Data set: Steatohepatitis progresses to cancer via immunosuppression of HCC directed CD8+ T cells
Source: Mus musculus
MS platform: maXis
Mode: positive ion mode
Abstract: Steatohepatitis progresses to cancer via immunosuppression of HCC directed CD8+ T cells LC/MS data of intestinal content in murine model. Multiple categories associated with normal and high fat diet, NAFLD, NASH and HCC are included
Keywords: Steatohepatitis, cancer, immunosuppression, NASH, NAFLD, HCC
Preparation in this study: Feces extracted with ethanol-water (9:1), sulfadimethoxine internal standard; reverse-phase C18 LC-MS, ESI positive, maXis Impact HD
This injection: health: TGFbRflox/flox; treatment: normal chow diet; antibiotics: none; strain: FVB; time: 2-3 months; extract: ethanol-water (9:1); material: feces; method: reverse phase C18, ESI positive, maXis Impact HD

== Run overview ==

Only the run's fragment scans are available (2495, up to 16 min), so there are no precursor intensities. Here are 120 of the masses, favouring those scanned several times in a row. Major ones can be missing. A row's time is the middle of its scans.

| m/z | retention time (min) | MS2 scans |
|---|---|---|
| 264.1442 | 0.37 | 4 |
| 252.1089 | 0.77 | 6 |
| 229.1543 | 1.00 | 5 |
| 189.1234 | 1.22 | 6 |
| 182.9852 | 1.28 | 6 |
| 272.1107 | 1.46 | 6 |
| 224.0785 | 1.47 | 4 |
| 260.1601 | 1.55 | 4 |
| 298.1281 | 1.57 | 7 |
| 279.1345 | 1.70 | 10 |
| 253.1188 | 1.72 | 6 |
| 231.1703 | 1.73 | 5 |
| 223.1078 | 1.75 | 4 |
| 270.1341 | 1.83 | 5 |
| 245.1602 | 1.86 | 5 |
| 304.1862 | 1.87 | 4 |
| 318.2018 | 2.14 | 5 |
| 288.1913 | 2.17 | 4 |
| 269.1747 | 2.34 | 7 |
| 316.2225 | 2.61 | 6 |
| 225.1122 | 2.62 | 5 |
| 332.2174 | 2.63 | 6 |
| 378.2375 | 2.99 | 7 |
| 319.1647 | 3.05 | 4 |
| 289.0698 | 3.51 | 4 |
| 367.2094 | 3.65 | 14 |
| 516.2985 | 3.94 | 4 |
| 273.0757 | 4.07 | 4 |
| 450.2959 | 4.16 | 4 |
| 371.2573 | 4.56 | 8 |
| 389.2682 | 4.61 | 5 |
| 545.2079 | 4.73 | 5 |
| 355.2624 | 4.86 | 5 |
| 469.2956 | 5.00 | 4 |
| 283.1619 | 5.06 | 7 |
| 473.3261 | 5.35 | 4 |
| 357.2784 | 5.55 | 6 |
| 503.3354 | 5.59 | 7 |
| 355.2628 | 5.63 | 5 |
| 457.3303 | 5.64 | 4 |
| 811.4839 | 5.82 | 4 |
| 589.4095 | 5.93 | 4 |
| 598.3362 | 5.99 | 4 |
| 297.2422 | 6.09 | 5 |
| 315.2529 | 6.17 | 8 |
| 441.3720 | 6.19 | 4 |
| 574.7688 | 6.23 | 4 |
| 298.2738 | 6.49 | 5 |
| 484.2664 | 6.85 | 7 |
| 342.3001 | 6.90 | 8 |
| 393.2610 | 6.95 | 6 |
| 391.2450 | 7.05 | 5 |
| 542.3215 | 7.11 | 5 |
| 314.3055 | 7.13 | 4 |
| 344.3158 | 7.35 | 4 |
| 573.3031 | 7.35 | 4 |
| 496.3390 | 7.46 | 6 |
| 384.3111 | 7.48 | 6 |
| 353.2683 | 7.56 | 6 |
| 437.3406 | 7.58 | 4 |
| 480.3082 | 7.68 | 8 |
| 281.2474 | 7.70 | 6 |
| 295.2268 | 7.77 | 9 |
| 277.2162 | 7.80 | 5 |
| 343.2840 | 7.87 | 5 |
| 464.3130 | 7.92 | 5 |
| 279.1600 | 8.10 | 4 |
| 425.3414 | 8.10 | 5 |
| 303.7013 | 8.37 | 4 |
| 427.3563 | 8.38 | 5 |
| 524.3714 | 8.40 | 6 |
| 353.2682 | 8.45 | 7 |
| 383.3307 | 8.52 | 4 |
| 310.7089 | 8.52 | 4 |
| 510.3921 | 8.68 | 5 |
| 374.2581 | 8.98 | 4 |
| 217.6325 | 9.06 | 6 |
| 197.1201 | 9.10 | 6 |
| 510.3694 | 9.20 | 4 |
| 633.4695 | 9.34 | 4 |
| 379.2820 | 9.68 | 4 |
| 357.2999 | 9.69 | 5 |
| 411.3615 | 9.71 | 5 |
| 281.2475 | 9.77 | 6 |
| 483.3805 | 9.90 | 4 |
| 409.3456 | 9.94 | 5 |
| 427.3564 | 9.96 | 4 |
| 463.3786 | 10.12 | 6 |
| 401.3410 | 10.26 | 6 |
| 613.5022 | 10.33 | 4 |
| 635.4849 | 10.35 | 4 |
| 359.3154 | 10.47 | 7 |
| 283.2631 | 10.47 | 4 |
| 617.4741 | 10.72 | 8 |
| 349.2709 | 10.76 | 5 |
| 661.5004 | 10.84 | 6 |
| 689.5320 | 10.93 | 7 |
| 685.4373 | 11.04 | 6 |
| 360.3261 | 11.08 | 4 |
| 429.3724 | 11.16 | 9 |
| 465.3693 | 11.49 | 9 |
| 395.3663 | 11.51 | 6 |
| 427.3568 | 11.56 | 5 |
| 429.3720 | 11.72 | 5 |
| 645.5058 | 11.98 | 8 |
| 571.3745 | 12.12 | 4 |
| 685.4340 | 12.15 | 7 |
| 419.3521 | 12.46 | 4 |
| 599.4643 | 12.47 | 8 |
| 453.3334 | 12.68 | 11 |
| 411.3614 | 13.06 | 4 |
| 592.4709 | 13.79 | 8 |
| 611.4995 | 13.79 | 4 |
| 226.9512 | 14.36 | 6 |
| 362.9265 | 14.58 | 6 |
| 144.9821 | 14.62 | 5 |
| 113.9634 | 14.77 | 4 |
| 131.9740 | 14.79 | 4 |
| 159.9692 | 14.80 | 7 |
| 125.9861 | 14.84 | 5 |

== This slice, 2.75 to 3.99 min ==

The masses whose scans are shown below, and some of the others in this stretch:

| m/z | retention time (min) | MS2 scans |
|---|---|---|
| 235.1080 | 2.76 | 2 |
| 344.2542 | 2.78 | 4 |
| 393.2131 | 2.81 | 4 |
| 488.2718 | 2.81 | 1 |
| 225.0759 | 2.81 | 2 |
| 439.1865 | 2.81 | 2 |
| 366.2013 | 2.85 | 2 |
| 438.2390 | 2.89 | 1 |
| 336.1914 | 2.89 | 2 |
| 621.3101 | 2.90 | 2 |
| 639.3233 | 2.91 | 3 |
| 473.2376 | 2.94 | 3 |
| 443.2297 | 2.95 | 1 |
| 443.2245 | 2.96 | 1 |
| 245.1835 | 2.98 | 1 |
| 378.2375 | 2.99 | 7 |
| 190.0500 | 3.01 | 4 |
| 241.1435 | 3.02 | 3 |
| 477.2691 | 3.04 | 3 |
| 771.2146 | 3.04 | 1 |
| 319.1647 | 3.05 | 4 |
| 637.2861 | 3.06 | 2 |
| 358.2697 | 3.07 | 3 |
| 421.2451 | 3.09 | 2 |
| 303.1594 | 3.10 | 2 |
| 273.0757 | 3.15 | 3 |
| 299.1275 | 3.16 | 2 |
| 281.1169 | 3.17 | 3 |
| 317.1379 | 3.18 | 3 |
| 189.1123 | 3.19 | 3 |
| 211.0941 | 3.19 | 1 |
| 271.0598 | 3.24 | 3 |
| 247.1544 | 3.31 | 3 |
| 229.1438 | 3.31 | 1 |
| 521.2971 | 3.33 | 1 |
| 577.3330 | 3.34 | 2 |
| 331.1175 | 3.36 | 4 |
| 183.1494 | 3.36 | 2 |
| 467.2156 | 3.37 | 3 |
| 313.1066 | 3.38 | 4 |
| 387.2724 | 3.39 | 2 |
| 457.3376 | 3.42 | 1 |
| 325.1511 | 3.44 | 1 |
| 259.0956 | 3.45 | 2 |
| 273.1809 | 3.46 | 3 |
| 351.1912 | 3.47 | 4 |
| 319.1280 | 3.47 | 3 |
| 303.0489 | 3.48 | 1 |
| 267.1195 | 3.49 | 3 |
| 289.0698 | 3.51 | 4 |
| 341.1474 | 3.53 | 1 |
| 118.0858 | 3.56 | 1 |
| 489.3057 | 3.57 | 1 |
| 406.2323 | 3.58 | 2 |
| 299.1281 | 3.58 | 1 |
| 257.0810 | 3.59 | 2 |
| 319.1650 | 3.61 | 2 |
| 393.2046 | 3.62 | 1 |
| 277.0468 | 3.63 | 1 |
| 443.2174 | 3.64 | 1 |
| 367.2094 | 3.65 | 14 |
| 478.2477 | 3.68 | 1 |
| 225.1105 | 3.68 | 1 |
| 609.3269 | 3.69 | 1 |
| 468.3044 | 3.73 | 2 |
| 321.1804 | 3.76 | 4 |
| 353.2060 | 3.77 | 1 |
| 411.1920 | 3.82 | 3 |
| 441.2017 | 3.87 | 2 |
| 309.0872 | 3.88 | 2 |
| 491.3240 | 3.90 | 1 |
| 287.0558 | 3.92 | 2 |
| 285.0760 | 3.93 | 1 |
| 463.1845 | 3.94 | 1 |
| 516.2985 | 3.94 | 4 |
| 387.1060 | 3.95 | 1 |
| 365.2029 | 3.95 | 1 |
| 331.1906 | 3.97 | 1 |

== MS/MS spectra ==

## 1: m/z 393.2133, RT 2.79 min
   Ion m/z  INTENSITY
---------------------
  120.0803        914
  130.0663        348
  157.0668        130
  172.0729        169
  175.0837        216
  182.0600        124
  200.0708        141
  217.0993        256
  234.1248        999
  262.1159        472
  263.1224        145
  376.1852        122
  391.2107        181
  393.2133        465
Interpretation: Ion C19H29N4O5+, likely [M+H]+ of C19H28N4O5; structure open. Estimated probability 0.94.
Chance of each structure for C19H28N4O5 [M+H]+:
- 19% Asn-Phe-Leu, CC(C)CC(NC(=O)C(Cc1ccccc1)NC(=O)C(N)CC(N)=O)C(=O)O
- 3% Asn-Phe-Ile, CCC(C)C(NC(=O)C(Cc1ccccc1)NC(=O)C(N)CC(N)=O)C(=O)O
- 78% other
Assigned peaks:
- m/z 393.2133 precursor
- m/z 376.1852 C19H26N3O5+
- m/z 234.1248 C14H18O3+•
- m/z 200.0708 C12H10NO2+
- m/z 182.0600 C12H8NO+
- m/z 120.0803 C8H10N+

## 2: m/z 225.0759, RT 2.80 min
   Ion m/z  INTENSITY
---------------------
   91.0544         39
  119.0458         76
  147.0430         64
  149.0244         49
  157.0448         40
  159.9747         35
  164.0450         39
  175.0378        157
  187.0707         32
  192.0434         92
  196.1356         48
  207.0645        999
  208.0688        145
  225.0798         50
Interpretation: The ion is C11H13O5+. A better scan would help confirm this. Estimated probability 0.98.
Assigned peaks:
- m/z 207.0645 C11H11O4+
- m/z 175.0378 C10H7O3+
- m/z 147.0430 C9H7O2+

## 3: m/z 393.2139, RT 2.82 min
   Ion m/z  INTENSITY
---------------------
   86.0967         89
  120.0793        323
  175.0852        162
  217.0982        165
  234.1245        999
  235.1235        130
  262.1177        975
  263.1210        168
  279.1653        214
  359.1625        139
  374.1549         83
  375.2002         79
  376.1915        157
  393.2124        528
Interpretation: Ion C19H29N4O5+, likely [M+H]+ of C19H28N4O5; structure open. Estimated probability 0.97.
Chance of each structure for C19H28N4O5 [M+H]+:
- 19% Asn-Phe-Leu, CC(C)CC(NC(=O)C(Cc1ccccc1)NC(=O)C(N)CC(N)=O)C(=O)O
- 3% Asn-Phe-Ile, CCC(C)C(NC(=O)C(Cc1ccccc1)NC(=O)C(N)CC(N)=O)C(=O)O
- 78% other
Assigned peaks:
- m/z 393.2124 precursor
- m/z 279.1653 C10H23N4O5+
- m/z 262.1177 C13H16N3O3+
- m/z 234.1245 C14H18O3+•
- m/z 175.0852 C10H11N2O+
- m/z 86.0967 C5H12N+

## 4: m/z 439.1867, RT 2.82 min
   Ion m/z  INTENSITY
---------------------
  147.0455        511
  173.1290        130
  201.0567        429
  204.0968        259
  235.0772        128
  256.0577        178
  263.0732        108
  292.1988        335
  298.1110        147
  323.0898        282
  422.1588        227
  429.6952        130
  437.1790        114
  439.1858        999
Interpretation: Best ion formula, uncertain: C24H27N2O6+. A better scan would help confirm this.

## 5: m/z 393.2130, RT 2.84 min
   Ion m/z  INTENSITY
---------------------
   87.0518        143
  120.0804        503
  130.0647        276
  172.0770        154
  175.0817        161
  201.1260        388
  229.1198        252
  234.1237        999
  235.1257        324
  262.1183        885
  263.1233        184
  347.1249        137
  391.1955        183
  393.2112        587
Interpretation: Ion C19H29N4O5+, likely [M+H]+ of C19H28N4O5; structure open. Estimated probability 0.96.
Chance of each structure for C19H28N4O5 [M+H]+:
- 19% Asn-Phe-Leu, CC(C)CC(NC(=O)C(Cc1ccccc1)NC(=O)C(N)CC(N)=O)C(=O)O
- 3% Asn-Phe-Ile, CCC(C)C(NC(=O)C(Cc1ccccc1)NC(=O)C(N)CC(N)=O)C(=O)O
- 78% other
Assigned peaks:
- m/z 393.2112 precursor
- m/z 262.1183 C13H16N3O3+
- m/z 234.1237 C12H16N3O2+
- m/z 229.1198 C13H15N3O+•
- m/z 201.1260 C14H17O+
- m/z 175.0817 C5H11N4O3+
- m/z 130.0647 C9H8N+
- m/z 120.0804 C8H10N+

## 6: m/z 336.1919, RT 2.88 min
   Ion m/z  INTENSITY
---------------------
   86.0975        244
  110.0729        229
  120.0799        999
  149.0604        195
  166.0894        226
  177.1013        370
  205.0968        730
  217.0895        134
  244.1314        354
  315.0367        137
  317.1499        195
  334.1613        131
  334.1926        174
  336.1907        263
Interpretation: Best ion formula, uncertain: C17H26N3O4+.

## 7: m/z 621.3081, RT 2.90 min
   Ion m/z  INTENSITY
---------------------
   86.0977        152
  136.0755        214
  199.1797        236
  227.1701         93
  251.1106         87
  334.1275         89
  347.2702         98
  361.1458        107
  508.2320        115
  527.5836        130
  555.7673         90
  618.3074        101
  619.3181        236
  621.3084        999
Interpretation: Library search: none. No confident formula. By mass alone: 136.0755 C8H10NO+.

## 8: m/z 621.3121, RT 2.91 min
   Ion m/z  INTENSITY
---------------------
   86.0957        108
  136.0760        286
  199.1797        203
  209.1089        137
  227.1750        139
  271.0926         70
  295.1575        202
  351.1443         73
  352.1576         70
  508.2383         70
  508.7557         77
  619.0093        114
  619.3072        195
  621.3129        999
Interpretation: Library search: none. No confident formula. By mass alone: 86.0957 C5H12N+.

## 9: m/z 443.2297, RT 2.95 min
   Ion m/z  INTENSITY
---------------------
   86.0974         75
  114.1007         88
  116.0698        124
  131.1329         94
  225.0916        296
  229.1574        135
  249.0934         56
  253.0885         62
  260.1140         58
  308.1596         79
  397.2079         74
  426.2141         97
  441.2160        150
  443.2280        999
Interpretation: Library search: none. No confident formula. By mass alone: 116.0698 C5H10NO2+.

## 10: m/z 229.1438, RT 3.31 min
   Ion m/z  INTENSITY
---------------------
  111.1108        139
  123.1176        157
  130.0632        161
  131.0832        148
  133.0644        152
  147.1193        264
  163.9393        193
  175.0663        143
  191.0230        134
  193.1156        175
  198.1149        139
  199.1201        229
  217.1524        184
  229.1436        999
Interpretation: The ion is C12H21O4+. A better scan would help confirm this. Some main peaks are unassigned, so the spectrum may be mixed.

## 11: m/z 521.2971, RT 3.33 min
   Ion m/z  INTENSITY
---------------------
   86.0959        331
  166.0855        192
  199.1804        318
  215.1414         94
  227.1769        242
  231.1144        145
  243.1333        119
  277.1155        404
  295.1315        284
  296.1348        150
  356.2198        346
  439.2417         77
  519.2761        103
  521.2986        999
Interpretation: Best ion formula, uncertain: C26H41N4O7+. Estimated probability 0.89.
Chance of each structure for C26H40N4O7 [M+H]+:
- 4% CC(C)CC(N)C(=O)NC(CC(C)C)C(=O)NC(CCC(=O)O)C(=O)NC(C=O)Cc1ccc(O)cc1
- 3% CC(C)CC(N)C(=O)NC(CC(C)C)C(=O)NC(CCC(=O)O)C(=O)NC(Cc1ccccc1)C(=O)O (in silico)
- 3% CCC(C)C(N)C(=O)NC(CC(C)C)C(=O)NC(CCC(=O)O)C(=O)NC(Cc1ccccc1)C(=O)O (in silico)
- 3% CCC(C)C(NC(=O)C(N)CC(C)C)C(=O)NC(CCC(=O)O)C(=O)NC(Cc1ccccc1)C(=O)O (in silico)
- 3% CCC(C)C(N)C(=O)NC(C(=O)NC(CCC(=O)O)C(=O)NC(Cc1ccccc1)C(=O)O)C(C)CC (in silico)
- 84% other
Assigned peaks:
- m/z 521.2986 precursor
- m/z 439.2417 C22H35N2O7+
- m/z 296.1348 C14H20N2O5+•
- m/z 243.1333 C11H19N2O4+
- m/z 215.1414 C13H17N3+•
- m/z 199.1804 C11H23N2O+
- m/z 166.0855 C9H12NO2+
- m/z 86.0959 C5H12N+

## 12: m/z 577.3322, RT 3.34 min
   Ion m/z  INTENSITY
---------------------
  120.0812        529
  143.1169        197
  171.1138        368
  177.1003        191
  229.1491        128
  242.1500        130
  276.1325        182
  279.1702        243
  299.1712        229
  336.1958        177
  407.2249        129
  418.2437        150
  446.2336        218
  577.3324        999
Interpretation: Ion C28H45N6O7+, likely [M+H]+ of C28H44N6O7; structure open. A better scan would help confirm this. Estimated probability 0.79.
Assigned peaks:
- m/z 577.3324 precursor
- m/z 418.2437 C21H32N5O4+
- m/z 407.2249 C15H31N6O7+
- m/z 336.1958 C22H26NO2+
- m/z 299.1712 C13H23N4O4+
- m/z 279.1702 C15H23N2O3+
- m/z 242.1500 C11H20N3O3+
- m/z 177.1003 C8H11N5+•
- m/z 143.1169 C7H15N2O+
- m/z 120.0812 C8H10N+

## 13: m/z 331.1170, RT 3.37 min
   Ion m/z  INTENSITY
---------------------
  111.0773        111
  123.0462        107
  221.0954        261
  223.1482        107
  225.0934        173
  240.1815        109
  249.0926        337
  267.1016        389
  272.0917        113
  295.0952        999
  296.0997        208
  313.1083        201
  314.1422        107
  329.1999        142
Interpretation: Ion C18H19O6+, likely [M+H]+ of C18H18O6; structure open. Estimated probability 0.80.
Assigned peaks:
- m/z 295.0952 C18H15O4+
- m/z 267.1016 C17H15O3+
- m/z 221.0954 C16H13O+

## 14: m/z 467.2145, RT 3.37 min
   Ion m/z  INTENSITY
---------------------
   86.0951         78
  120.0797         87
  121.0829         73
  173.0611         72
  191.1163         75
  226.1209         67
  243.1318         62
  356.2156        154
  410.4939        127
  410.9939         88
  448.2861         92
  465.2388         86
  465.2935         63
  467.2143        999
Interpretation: Best ion formula, uncertain: C24H32N2NaO6+. This ion alone may not settle the call.

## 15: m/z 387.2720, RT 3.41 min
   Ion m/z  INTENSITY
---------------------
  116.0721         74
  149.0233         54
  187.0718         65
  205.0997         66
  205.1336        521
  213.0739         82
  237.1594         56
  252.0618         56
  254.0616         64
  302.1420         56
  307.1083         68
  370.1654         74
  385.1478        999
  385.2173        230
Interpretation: The ion is C20H36N4NaO2+. A better scan would help confirm this. Some main peaks are unassigned, so the spectrum may be mixed.

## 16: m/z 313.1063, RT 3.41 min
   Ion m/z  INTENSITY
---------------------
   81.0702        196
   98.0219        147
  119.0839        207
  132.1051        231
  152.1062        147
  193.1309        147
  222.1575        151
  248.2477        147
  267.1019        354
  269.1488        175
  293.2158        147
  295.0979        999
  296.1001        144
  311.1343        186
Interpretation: Elutes with scan 13, and together they fit one molecule, C18H18O6, as [M+H]+ there and [M+H-H2O]+ here. Going by this scan only: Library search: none. No confident formula. By mass alone: 81.0702 C6H9+.

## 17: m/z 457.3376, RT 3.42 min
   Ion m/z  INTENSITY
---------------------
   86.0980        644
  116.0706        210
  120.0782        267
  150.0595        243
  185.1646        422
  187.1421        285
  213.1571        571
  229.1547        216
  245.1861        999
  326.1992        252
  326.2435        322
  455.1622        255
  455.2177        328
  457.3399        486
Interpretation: Best ion formula, uncertain: C23H45N4O5+.

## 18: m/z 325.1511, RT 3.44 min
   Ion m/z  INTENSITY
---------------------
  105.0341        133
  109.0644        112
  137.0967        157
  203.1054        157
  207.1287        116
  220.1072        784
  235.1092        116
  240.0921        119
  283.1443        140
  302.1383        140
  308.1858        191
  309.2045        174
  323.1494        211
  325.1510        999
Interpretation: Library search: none. No confident formula. By mass alone: 109.0644 C7H9O+.

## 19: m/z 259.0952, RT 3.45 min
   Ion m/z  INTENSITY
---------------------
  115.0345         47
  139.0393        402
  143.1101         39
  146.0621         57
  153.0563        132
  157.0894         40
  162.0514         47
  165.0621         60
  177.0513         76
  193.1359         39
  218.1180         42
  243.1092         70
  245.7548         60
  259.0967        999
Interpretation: Best ion formula, uncertain: C15H15O4+. A better scan would help confirm this.

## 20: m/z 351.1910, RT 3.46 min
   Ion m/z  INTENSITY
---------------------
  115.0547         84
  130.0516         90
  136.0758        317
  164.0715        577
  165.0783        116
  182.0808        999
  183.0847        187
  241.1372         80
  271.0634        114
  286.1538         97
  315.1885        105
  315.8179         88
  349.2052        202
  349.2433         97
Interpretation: Ion C18H27N2O5+, likely [M+H]+ of C18H26N2O5; structure open. Estimated probability 0.79.
Assigned peaks:
- m/z 182.0808 C9H12NO3+
- m/z 165.0783 C9H11NO2+•
- m/z 136.0758 C8H10NO+
- m/z 115.0547 C9H7+

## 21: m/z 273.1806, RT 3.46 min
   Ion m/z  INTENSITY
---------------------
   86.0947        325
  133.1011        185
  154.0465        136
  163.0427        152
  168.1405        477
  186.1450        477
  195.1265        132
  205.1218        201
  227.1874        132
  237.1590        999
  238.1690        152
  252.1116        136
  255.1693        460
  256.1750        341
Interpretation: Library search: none. No confident formula. Losses from the precursor: H2O to 255.1693, 2 H2O to 237.1590. By mass alone: 133.1011 C10H13+.

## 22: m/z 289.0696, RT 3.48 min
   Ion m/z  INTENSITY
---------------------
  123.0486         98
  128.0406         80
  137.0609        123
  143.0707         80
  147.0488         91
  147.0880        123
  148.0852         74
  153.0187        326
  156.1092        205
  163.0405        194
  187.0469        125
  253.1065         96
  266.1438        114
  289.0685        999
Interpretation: Best ion formula, uncertain: C15H13O6+. A better scan would help confirm this.

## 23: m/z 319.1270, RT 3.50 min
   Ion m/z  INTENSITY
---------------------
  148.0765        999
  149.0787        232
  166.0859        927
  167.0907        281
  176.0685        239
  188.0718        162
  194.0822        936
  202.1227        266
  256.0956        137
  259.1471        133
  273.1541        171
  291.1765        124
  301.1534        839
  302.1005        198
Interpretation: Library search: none. No confident formula. Losses from the precursor: NH3 to 302.1005.

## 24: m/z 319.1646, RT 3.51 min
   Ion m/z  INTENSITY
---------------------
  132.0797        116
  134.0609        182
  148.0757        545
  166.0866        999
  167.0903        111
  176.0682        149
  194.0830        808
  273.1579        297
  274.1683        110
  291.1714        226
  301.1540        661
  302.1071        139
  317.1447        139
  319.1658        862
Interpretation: Ion C17H23N2O4+, likely [M+H]+ of C17H22N2O4; structure open. A better scan would help confirm this. Estimated probability 0.73.
Chance of each structure for C17H22N2O4 [M+H]+:
- 11% CCc1c(Cc2[nH]c(C(=O)O)c(C)c2CC)[nH]c(C(=O)O)c1C
- 89% other
Assigned peaks:
- m/z 319.1658 precursor
- m/z 301.1540 C17H21N2O3+
- m/z 166.0866 C9H12NO2+
- m/z 148.0757 C9H10NO+
- m/z 132.0797 C9H10N+

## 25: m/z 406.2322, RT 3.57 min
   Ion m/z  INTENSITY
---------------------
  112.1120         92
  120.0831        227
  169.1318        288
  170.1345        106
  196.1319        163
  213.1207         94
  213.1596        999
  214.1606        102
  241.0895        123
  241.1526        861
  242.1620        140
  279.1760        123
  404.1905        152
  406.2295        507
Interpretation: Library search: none. No confident formula. By mass alone: 112.1120 C7H14N+.

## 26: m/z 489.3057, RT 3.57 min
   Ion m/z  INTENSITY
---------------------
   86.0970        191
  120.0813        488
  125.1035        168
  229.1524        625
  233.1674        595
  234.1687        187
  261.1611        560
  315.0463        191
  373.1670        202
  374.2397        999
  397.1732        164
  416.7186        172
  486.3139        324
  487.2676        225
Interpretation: Best ion formula, uncertain: C26H41N4O5+. A better scan would help confirm this.

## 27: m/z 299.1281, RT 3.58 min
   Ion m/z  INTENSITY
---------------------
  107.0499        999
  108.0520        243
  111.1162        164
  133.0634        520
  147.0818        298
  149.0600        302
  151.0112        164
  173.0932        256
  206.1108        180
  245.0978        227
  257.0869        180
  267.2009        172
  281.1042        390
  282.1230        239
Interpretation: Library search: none. No confident formula. By mass alone: 111.1162 C8H15+.

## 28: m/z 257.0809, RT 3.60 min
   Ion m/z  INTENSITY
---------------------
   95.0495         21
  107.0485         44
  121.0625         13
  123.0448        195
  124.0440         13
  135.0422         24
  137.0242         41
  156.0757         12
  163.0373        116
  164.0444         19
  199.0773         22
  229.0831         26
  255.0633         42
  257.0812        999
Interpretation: The ion is C15H13O4+. A better scan would help confirm this.

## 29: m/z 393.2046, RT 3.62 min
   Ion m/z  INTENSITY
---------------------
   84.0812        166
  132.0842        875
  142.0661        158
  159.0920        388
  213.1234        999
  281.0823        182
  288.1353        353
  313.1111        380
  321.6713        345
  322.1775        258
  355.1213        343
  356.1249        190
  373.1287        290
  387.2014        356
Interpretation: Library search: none. No confident formula.

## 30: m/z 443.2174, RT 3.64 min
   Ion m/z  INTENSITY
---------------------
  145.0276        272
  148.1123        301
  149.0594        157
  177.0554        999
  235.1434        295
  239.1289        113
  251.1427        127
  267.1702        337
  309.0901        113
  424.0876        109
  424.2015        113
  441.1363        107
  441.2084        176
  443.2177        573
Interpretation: The ion is C24H31N2O6+.

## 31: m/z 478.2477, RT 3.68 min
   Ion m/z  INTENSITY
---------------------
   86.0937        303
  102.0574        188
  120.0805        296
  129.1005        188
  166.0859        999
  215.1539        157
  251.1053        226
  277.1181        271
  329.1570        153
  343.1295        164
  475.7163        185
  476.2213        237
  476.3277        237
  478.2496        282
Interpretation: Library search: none. No confident formula. By mass alone: 120.0805 C8H10N+.

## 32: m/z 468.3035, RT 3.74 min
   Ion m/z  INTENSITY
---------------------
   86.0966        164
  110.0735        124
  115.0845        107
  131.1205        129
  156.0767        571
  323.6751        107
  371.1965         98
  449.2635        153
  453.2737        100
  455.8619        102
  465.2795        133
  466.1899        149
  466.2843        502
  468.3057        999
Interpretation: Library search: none. No confident formula. By mass alone: 156.0767 C6H10N3O2+, 86.0966 C5H12N+.

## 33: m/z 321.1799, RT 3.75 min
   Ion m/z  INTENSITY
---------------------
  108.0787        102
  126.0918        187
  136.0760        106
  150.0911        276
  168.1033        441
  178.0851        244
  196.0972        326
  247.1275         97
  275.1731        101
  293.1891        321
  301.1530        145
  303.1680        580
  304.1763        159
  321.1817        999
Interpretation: Best ion formula, uncertain: C17H25N2O4+. A better scan would help confirm this.

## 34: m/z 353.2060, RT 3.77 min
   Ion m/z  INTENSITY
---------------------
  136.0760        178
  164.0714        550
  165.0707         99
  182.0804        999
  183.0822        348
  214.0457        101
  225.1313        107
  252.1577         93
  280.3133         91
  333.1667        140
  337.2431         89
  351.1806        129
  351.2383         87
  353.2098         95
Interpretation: Best ion formula, uncertain: C18H29N2O5+. A better scan would help confirm this.

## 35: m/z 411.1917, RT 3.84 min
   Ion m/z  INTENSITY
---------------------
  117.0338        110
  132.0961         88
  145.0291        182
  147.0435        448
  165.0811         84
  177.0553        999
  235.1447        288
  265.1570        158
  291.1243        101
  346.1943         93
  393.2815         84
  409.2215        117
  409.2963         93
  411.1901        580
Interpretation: Ion C23H27N2O5+, likely [M+H]+ of C23H26N2O5; structure open.

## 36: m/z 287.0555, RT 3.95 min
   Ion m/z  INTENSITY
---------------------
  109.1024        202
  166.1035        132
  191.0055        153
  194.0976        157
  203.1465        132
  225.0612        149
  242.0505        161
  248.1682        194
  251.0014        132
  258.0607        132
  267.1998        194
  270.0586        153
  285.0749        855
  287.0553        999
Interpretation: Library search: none. No confident formula.

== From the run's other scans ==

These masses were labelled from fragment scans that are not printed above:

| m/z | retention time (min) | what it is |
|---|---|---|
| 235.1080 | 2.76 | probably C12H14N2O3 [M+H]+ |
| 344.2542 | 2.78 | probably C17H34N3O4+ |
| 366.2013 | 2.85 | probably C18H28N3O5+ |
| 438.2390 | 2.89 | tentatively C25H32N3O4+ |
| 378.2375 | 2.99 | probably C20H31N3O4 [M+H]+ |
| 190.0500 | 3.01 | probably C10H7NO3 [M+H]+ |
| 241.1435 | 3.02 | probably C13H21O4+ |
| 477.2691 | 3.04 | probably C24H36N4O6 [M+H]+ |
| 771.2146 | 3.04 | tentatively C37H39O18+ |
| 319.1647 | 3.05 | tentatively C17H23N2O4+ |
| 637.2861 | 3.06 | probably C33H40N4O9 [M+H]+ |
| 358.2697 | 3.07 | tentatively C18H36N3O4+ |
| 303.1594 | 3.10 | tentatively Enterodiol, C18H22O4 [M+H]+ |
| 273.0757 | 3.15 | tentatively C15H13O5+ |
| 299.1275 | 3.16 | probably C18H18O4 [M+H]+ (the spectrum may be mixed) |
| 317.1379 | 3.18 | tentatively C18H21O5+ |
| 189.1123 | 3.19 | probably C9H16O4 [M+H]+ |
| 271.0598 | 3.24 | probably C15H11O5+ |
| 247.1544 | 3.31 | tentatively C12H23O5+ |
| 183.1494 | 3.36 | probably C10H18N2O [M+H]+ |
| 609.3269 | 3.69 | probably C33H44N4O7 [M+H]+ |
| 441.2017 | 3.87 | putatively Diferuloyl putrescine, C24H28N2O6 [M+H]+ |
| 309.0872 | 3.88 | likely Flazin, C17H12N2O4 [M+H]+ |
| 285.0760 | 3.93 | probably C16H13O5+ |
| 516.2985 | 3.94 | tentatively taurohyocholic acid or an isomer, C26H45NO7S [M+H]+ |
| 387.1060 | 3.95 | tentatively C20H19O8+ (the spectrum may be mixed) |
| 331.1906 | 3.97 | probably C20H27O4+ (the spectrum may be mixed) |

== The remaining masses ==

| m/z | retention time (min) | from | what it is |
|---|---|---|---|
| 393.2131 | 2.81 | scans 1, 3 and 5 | probably C19H28N4O5 [M+H]+ |
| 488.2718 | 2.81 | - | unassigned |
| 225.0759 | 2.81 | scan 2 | probably C11H13O5+ |
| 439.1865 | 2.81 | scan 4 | tentatively C24H27N2O6+ |
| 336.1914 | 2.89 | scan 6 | tentatively C17H26N3O4+ |
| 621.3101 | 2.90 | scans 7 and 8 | unassigned |
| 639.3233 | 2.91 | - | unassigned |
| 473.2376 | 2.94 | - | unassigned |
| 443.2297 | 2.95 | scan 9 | unassigned |
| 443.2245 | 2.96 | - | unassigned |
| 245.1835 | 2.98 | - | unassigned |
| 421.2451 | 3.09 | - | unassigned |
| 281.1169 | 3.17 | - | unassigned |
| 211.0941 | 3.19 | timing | probably [M+Na]+ of the molecule that gives 189.1123 (C9H16O4) |
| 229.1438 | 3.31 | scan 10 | probably C12H21O4+ (the spectrum may be mixed) |
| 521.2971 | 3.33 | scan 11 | tentatively C26H41N4O7+ |
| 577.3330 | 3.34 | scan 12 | probably C28H44N6O7 [M+H]+ |
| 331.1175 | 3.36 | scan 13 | probably C18H18O6 [M+H]+ |
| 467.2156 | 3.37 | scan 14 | tentatively C24H32N2NaO6+ |
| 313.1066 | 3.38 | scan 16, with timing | probably [M+H-H2O]+ of the molecule that gives 331.1175 (C18H18O6) |
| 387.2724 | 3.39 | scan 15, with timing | probably [2M+Na]+ of the molecule that gives 183.1494 (C10H18N2O) |
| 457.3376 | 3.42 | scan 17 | tentatively C23H45N4O5+ |
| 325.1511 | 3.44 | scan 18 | unassigned |
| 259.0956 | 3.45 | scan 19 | tentatively C15H15O4+ |
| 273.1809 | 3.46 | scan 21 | unassigned |
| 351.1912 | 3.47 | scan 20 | probably C18H26N2O5 [M+H]+ |
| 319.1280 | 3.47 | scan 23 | unassigned |
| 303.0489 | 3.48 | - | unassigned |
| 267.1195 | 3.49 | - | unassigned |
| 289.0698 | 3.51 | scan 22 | tentatively C15H13O6+ |
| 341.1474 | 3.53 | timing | probably [M+Na]+ of the molecule that gives 319.1650 (C17H22N2O4) |
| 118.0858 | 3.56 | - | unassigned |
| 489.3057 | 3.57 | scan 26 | tentatively C26H41N4O5+ |
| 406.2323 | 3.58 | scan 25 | unassigned |
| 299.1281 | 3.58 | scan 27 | unassigned |
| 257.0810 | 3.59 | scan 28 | probably C15H13O4+ |
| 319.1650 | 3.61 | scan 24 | probably C17H22N2O4 [M+H]+ |
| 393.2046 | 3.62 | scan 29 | unassigned |
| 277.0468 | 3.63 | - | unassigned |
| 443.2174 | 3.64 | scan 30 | probably C24H31N2O6+ |
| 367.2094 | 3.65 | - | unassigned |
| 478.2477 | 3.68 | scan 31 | unassigned |
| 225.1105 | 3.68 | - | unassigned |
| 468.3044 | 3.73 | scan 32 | unassigned |
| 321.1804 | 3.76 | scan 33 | tentatively C17H25N2O4+ |
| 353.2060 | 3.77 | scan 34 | tentatively C18H29N2O5+ |
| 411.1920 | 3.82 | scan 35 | probably C23H26N2O5 [M+H]+ |
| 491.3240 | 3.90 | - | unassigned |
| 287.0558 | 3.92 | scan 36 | unassigned |
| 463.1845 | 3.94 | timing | probably [M+Na]+ of the molecule that gives 441.2017 (putatively Diferuloyl putrescine) |
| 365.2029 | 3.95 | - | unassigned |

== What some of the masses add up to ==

- At 3.19 min, 2 masses probably come from one molecule, C9H16O4: 189.1123 [M+H]+ and 211.0941 [M+Na]+.
- At 3.36 min, 2 masses probably come from one molecule, C18H18O6: 331.1175 [M+H]+ and 313.1066 [M+H-H2O]+.
- At 3.36 min, 2 masses probably come from one molecule, C10H18N2O: 183.1494 [M+H]+ and 387.2724 [2M+Na]+.
- At 3.61 min, 2 masses probably come from one molecule, C17H22N2O4: 319.1650 [M+H]+ and 341.1474 [M+Na]+.
- At 3.87 min, 2 masses probably come from one molecule, putatively Diferuloyl putrescine (C24H28N2O6): 441.2017 [M+H]+ and 463.1845 [M+Na]+.